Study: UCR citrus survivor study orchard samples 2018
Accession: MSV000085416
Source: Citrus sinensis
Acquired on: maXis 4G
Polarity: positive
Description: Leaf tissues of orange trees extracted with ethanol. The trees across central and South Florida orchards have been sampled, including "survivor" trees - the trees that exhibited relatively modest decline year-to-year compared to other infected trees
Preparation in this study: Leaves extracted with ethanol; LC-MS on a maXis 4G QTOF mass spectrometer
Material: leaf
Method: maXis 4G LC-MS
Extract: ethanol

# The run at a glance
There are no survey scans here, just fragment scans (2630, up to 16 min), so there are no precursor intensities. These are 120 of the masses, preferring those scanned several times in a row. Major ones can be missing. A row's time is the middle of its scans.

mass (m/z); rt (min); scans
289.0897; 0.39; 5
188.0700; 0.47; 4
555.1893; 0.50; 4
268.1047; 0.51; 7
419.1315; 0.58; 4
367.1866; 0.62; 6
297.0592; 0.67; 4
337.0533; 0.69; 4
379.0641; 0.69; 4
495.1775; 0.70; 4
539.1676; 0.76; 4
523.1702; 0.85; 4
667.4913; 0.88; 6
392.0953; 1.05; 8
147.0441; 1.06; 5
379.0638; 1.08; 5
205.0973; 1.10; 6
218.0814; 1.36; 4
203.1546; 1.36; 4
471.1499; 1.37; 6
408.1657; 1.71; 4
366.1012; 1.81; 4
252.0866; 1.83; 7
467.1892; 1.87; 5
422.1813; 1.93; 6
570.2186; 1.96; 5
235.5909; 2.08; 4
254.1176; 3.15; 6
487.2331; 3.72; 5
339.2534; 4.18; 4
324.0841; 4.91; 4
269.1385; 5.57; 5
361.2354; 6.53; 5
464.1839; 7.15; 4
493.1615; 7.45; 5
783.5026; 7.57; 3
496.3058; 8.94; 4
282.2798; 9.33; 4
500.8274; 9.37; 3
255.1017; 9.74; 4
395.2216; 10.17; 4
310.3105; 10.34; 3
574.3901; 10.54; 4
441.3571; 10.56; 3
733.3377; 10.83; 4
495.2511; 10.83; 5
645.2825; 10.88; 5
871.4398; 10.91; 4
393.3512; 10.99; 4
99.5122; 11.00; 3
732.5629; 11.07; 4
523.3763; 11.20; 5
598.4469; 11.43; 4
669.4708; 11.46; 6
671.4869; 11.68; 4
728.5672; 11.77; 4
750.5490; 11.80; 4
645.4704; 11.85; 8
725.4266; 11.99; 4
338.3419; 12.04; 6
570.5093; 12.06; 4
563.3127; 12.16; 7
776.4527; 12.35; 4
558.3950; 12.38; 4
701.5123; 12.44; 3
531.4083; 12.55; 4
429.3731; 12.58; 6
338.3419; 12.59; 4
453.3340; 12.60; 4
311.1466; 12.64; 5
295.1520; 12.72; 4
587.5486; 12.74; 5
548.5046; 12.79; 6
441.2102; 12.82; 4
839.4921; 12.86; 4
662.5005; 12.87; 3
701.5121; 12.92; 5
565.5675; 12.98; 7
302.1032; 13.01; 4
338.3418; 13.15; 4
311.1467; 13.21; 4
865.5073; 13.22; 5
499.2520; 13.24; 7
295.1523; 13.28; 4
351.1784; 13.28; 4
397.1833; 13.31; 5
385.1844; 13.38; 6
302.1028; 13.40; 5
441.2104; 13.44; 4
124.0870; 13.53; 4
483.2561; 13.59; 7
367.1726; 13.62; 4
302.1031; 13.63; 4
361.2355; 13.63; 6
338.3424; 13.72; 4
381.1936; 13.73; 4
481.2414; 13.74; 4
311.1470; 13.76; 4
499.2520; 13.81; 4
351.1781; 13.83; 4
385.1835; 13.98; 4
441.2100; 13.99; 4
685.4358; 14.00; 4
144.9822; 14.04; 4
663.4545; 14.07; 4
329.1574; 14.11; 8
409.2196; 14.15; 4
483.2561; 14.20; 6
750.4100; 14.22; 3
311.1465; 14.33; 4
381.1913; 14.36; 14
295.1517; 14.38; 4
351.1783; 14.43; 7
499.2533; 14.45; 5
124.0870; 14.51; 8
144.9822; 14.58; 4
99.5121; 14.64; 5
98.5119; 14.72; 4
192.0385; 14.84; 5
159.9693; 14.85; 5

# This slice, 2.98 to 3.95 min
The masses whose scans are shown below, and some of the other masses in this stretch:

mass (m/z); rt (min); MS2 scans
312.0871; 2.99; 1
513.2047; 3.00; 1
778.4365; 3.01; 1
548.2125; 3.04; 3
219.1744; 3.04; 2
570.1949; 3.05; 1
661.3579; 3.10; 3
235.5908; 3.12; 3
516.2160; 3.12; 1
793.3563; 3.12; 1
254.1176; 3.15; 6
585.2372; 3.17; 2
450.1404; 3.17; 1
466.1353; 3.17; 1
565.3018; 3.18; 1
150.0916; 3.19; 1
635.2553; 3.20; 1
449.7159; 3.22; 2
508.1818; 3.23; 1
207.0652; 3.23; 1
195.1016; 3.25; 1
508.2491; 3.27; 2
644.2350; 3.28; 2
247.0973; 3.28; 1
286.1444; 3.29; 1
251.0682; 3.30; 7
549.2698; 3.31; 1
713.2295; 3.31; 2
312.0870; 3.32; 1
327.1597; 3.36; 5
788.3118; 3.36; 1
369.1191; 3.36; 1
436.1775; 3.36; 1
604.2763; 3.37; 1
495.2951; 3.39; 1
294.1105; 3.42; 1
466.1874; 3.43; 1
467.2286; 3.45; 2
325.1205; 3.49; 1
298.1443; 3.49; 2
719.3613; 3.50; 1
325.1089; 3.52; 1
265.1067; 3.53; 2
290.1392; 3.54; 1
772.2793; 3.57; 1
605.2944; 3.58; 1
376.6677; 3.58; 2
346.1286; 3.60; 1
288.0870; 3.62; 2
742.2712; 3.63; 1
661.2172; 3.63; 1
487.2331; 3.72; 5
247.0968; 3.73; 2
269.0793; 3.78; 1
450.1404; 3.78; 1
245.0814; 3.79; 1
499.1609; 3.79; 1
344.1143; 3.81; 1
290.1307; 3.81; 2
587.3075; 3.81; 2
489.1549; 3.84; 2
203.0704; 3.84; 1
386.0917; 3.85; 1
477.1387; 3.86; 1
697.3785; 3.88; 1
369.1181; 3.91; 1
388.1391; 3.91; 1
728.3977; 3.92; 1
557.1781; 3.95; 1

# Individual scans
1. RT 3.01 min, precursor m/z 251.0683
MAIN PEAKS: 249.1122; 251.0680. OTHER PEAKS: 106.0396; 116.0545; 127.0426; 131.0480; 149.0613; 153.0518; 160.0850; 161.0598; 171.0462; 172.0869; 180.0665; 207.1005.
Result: Composition C14H12NaO3+; not identified further. Another ion of the same compound would help confirm this.

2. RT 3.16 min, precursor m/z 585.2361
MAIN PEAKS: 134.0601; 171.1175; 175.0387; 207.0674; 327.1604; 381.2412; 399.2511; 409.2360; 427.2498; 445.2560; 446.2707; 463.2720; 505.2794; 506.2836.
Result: Neutral losses: SO3 to 505.2794. Small ions: 171.1175 C13H15+.

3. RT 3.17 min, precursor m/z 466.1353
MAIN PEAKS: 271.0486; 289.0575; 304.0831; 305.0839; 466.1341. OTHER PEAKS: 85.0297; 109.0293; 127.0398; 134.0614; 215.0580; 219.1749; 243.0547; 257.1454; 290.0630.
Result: Ion formula probably C21H24NO11+. This scan alone may not settle the call.

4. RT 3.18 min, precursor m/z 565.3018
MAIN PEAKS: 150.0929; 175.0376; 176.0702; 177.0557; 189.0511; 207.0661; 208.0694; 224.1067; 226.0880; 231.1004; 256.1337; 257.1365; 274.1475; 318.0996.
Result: Unknown.

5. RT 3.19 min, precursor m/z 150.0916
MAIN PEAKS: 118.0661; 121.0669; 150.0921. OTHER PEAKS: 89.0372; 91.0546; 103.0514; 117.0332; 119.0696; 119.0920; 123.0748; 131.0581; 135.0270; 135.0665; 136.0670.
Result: Ion formula probably C9H12NO+. This scan alone may not settle the call.

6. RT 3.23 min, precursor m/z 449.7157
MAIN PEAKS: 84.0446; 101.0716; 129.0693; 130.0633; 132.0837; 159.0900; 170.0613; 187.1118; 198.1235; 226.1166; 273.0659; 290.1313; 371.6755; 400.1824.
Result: Small ions: 129.0693 C10H9+, 101.0716 C4H9N2O+, 84.0446 C4H6NO+. Often a marker: 84.0446 (glutamate or glutamine fragment); isomers are possible.

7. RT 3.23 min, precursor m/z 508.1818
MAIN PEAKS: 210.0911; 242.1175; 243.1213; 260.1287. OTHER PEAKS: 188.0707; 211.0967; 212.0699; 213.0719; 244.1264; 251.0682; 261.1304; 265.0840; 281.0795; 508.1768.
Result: Likely formula C24H29NO11 ([M+H]+, ion C24H30NO11+). Likely class: Quinolines and derivatives.
Peaks:
m/z 508.1768 C24H30NO11+ (precursor)
m/z 281.0795 C17H13O4+
m/z 260.1287 C15H18NO3+
m/z 242.1175 C15H16NO2+
m/z 212.0699 C13H10NO2+
m/z 210.0911 C14H12NO+

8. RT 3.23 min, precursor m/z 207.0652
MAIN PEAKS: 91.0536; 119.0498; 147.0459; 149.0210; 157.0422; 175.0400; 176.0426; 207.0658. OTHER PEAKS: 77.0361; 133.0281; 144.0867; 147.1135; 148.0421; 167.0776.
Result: Composition C11H11O4+; not identified further. This scan alone may not settle the call.

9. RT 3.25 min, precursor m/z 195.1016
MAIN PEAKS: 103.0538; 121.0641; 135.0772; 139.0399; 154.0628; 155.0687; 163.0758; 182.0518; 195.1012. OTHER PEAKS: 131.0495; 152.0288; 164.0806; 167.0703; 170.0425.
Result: [M+H]+ of C11H14O3; best candidate, uncertain: Methoxyeugenol, C=CCc1cc(OC)c(O)c(OC)c1. This scan alone may not settle the call.
Possible structures for C11H14O3 [M+H]+ (probability):
Methoxyeugenol, C=CCc1cc(OC)c(O)c(OC)c1, p=0.53
C=CCc1cc(O)c(OC)c(OC)c1, p=0.07
2,6-Dimethoxy-4-(1-propenyl)phenol, CC=Cc1cc(OC)c(O)c(OC)c1, p=0.05
not listed, p=0.35
Peaks:
m/z 195.1012 C11H15O3+ (precursor)
m/z 167.0703 C9H11O3+ (loss of C2H4)
m/z 163.0758 C10H11O2+ (loss of CH4O)
m/z 154.0628 C8H10O3+•
m/z 139.0399 C7H7O3+ (loss of C4H8)
m/z 131.0495 C9H7O+
m/z 121.0641 C8H9O+ (loss of C3H6O2)
m/z 103.0538 C8H7+ (loss of C3H8O3)

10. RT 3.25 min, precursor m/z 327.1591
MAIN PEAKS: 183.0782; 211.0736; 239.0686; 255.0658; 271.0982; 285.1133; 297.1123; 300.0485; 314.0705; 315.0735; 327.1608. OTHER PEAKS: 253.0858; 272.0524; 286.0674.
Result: Likely formula C20H22O4 ([M+H]+, ion C20H23O4+).

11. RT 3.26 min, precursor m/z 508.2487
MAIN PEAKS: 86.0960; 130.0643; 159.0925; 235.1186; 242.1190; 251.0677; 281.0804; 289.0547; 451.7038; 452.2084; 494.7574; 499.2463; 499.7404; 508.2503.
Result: Small ions: 86.0960 C5H12N+. Often a marker: 86.0960 (leucine or isoleucine immonium); isomers are possible.

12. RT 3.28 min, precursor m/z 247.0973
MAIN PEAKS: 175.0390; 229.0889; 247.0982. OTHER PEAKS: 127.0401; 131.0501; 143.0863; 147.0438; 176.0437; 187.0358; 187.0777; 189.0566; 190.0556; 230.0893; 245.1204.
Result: Formula candidates: C14H15O4+, score 0.52. If right, neutral C14H14O4, [M+H]+. Assuming C14H15O4+: assigned ions: 175.0390 C10H7O3+, 147.0438 C9H7O2+, 143.0863 C11H11+.

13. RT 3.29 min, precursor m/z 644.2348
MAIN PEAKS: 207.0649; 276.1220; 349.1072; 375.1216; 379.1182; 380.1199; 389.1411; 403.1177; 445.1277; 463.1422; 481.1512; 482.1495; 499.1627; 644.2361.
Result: Ion formula probably C32H38NO13+.
Peaks:
m/z 644.2361 C32H38NO13+ (precursor)
m/z 499.1627 C29H25NO7+•
m/z 403.1177 C24H19O6+
m/z 379.1182 C22H19O6+
m/z 375.1216 C23H19O5+
m/z 349.1072 C21H17O5+
m/z 276.1220 C15H18NO4+
m/z 207.0649 C11H11O4+

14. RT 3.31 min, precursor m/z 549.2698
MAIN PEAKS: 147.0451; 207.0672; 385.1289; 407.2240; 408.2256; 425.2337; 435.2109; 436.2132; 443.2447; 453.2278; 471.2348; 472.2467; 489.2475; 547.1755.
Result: Composition C29H41O10+; not identified further. This scan alone may not settle the call.

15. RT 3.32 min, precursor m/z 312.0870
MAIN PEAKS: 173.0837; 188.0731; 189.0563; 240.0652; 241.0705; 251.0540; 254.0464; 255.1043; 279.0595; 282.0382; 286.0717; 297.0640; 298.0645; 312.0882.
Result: Likely formula C17H13NO5 ([M+H]+, ion C17H14NO5+).
Possible structures for C17H13NO5 [M+H]+ (probability):
Furoparadine, COc1c(O)ccc2c(=O)c3c(O)cc4occc4c3n(C)c12, p=0.15
not listed, p=0.85
Peaks:
m/z 312.0882 C17H14NO5+ (precursor)
m/z 297.0640 C16H11NO5+•
m/z 286.0717 C15H12NO5+ (loss of C2H2)
m/z 282.0382 C15H8NO5+ (loss of C2H6)
m/z 240.0652 C14H10NO3+ (loss of C3H4O2)
m/z 173.0837 C11H11NO+•

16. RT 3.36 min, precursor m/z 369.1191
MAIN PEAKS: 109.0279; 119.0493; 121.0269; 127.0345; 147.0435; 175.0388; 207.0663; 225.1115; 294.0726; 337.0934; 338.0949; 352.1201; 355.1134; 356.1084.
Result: Composition C17H21O9+; not identified further. This scan alone may not settle the call.

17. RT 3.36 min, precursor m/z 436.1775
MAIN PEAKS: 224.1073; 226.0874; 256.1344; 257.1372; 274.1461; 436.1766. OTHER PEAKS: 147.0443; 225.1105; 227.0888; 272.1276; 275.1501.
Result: Ion formula probably C25H26NO6+. This scan alone may not settle the call.

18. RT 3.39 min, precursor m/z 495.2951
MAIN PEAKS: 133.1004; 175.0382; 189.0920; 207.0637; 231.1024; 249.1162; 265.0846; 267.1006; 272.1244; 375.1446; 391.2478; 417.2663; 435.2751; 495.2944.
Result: Ion formula probably C27H43O8+. This scan alone may not settle the call.
Peaks:
m/z 495.2944 C27H43O8+ (precursor)
m/z 435.2751 C25H39O6+ (loss of C2H4O2)
m/z 391.2478 C23H35O5+
m/z 272.1244 C13H20O6+•
m/z 267.1006 C17H15O3+
m/z 265.0846 C17H13O3+
m/z 231.1024 C14H15O3+
m/z 175.0382 C10H7O3+
m/z 133.1004 C10H13+

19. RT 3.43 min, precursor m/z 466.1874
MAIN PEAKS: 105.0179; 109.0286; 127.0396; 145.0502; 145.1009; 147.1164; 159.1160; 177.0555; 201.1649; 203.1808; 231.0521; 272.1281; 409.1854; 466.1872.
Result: Small ions: 159.1160 C12H15+, 147.1164 C11H15+, 145.1009 C11H13+, 127.0396 C6H7O3+, 109.0286 C6H5O2+, 105.0179 C3H5O4+.

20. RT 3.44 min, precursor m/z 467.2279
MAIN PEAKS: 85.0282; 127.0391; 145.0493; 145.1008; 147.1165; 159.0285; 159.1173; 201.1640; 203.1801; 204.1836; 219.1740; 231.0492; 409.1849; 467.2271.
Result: Ion formula probably C24H35O9+.
Peaks:
m/z 467.2271 C24H35O9+ (precursor)
m/z 409.1849 C21H29O8+ (loss of C3H6O)
m/z 231.0492 C9H11O7+
m/z 219.1740 C15H23O+
m/z 203.1801 C15H23+
m/z 201.1640 C15H21+
m/z 159.1173 C12H15+
m/z 159.0285 C6H7O5+
m/z 147.1165 C11H15+
m/z 145.1008 C11H13+
m/z 145.0493 C6H9O4+
m/z 127.0391 C6H7O3+
m/z 85.0282 C4H5O2+

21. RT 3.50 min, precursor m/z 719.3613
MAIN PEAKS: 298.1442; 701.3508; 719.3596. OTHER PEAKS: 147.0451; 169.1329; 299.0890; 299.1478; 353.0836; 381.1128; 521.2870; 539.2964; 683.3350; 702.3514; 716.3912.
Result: Composition C36H56NaO13+; not identified further.

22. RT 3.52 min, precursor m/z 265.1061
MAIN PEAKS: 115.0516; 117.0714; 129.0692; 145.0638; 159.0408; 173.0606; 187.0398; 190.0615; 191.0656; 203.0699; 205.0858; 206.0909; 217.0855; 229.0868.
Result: Composition C14H17O5+; not identified further. This scan alone may not settle the call.
Peaks:
m/z 229.0868 C14H13O3+ (loss of 2 H2O)
m/z 217.0855 C13H13O3+ (loss of CH4O2)
m/z 205.0858 C12H13O3+ (loss of C2H4O2)
m/z 203.0699 C12H11O3+ (loss of C2H6O2)
m/z 190.0615 C11H10O3+•
m/z 187.0398 C11H7O3+
m/z 173.0606 C11H9O2+ (loss of C3H8O3)
m/z 145.0638 C10H9O+
m/z 129.0692 C10H9+

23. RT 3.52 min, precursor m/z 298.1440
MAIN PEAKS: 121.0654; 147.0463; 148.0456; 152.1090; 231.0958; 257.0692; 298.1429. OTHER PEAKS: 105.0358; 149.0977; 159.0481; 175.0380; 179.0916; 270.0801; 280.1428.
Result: Ion formula probably C18H20NO3+.

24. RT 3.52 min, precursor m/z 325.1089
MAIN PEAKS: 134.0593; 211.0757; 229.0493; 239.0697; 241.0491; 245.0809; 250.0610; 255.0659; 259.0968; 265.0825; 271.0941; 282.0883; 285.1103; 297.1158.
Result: Ion formula probably C19H17O5+. This scan alone may not settle the call.

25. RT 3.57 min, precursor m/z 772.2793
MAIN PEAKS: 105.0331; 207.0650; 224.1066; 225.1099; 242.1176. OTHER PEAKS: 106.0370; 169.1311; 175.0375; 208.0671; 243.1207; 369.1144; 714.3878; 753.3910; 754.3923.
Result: Ion formula probably C38H46NO16+.
Peaks:
m/z 242.1176 C15H16NO2+
m/z 224.1066 C15H14NO+
m/z 207.0650 C11H11O4+
m/z 105.0331 C7H5O+

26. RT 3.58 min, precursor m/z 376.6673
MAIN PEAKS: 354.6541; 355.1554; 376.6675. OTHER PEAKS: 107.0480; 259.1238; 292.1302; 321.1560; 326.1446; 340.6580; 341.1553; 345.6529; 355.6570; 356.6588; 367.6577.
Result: Reads as inorganic or metal-containing ion. This scan alone may not settle the call.

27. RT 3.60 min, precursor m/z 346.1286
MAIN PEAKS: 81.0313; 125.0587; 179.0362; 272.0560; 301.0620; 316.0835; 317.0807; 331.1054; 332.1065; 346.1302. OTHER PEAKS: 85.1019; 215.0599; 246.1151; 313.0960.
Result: Likely formula C18H19NO6 ([M+H]+, ion C18H20NO6+).

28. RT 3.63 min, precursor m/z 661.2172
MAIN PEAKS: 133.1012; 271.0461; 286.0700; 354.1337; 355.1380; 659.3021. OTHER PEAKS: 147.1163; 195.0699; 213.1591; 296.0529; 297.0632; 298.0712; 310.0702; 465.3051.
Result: Small ions: 147.1163 C11H15+, 133.1012 C10H13+.

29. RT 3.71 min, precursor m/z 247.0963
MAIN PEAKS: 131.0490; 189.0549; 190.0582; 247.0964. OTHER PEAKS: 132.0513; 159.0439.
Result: Composition C14H15O4+; not identified further.
Peaks:
m/z 247.0964 C14H15O4+ (precursor)
m/z 189.0549 C11H9O3+ (loss of C3H6O)
m/z 131.0490 C9H7O+

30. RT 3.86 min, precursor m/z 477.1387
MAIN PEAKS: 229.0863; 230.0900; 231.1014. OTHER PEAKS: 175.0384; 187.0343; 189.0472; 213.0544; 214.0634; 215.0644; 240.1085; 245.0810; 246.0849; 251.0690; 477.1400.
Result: Ion formula probably C23H25O11+.
Peaks:
m/z 477.1400 C23H25O11+ (precursor)
m/z 251.0690 C16H11O3+
m/z 231.1014 C14H15O3+
m/z 229.0863 C14H13O3+
m/z 213.0544 C13H9O3+
m/z 175.0384 C10H7O3+

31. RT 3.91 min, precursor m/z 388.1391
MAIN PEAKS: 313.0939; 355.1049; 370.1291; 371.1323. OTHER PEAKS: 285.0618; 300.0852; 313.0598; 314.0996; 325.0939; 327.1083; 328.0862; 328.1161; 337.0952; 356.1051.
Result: Likely formula C20H21NO7 ([M+H]+, ion C20H22NO7+). Likely class: Quinolines and derivatives.
Possible structures for C20H21NO7 [M+H]+ (probability):
Dihydroxycitracridone I, COc1c(O)ccc2c(=O)c3c(O)cc4c(c3n(C)c12)C(O)C(O)C(C)(C)O4, p=0.11
not listed, p=0.89
Peaks:
m/z 370.1291 C20H20NO6+ (loss of H2O)
m/z 355.1049 C19H17NO6+•
m/z 313.0939 C17H15NO5+•

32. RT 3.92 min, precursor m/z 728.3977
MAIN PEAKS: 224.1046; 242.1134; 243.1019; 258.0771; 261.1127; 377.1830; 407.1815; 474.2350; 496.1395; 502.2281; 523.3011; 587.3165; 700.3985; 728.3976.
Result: Ion formula probably C36H54N7O9+.
Peaks:
m/z 728.3976 C36H54N7O9+ (precursor)
m/z 587.3165 C29H43N6O7+
m/z 502.2281 C24H32N5O7+
m/z 474.2350 C23H32N5O6+
m/z 243.1019 C15H15O3+
m/z 242.1134 C10H16N3O4+

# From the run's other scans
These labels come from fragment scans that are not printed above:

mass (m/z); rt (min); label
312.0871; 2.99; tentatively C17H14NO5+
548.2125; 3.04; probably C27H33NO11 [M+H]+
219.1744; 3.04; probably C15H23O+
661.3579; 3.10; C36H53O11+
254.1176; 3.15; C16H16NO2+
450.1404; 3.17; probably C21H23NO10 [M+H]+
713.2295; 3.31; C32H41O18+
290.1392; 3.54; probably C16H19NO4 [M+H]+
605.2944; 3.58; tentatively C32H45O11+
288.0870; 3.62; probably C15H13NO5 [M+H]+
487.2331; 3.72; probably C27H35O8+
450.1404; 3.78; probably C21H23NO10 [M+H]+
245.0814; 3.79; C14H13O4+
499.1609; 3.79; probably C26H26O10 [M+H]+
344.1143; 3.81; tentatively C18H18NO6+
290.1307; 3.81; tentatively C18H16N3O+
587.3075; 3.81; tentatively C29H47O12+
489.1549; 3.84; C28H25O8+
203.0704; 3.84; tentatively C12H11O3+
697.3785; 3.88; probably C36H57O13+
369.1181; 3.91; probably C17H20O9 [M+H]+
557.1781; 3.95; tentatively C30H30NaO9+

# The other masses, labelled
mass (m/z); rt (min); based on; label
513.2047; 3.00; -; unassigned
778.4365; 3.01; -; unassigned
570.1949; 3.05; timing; probably [M+Na]+ of the molecule that gives 548.2125 (C27H33NO11)
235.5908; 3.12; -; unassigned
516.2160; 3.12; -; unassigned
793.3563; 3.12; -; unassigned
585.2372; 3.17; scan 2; unassigned
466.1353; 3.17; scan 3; tentatively C21H24NO11+
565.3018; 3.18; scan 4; unassigned
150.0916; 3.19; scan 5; tentatively C9H12NO+
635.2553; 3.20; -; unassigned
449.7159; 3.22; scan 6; unassigned
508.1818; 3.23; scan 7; probably C24H29NO11 [M+H]+
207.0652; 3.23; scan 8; probably C11H11O4+
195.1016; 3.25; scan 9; tentatively Methoxyeugenol, C11H14O3 [M+H]+
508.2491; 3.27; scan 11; unassigned
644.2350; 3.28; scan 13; tentatively C32H38NO13+
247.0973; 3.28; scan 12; unassigned
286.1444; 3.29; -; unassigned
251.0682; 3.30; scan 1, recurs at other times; probably C14H12NaO3+ (perhaps background, or a peak's tail)
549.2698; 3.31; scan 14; probably C29H41O10+
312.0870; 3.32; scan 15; probably C17H13NO5 [M+H]+
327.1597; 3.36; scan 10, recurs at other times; probably C20H22O4 [M+H]+ (perhaps background, or a peak's tail)
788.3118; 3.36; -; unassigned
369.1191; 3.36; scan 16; probably C17H21O9+
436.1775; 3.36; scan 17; tentatively C25H26NO6+
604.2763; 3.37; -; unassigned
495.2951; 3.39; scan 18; tentatively C27H43O8+
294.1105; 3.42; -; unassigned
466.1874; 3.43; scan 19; unassigned
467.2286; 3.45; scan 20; tentatively C24H35O9+
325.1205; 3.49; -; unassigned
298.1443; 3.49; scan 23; tentatively C18H20NO3+
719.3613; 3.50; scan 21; probably C36H56NaO13+
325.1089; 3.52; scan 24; tentatively C19H17O5+
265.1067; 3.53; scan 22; probably C14H17O5+
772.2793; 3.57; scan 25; tentatively C38H46NO16+
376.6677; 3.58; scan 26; probably an inorganic or metal-containing ion
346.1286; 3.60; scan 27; probably C18H19NO6 [M+H]+
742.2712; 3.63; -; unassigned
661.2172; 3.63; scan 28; unassigned
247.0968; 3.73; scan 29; C14H15O4+
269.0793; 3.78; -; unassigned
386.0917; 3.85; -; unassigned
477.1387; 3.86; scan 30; tentatively C23H25O11+
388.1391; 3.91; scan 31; probably C20H21NO7 [M+H]+
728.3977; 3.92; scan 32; tentatively C36H54N7O9+

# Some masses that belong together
- At 3.04 min, 2 masses probably come from one molecule, C27H33NO11: 548.2125 [M+H]+ and 570.1949 [M+Na]+.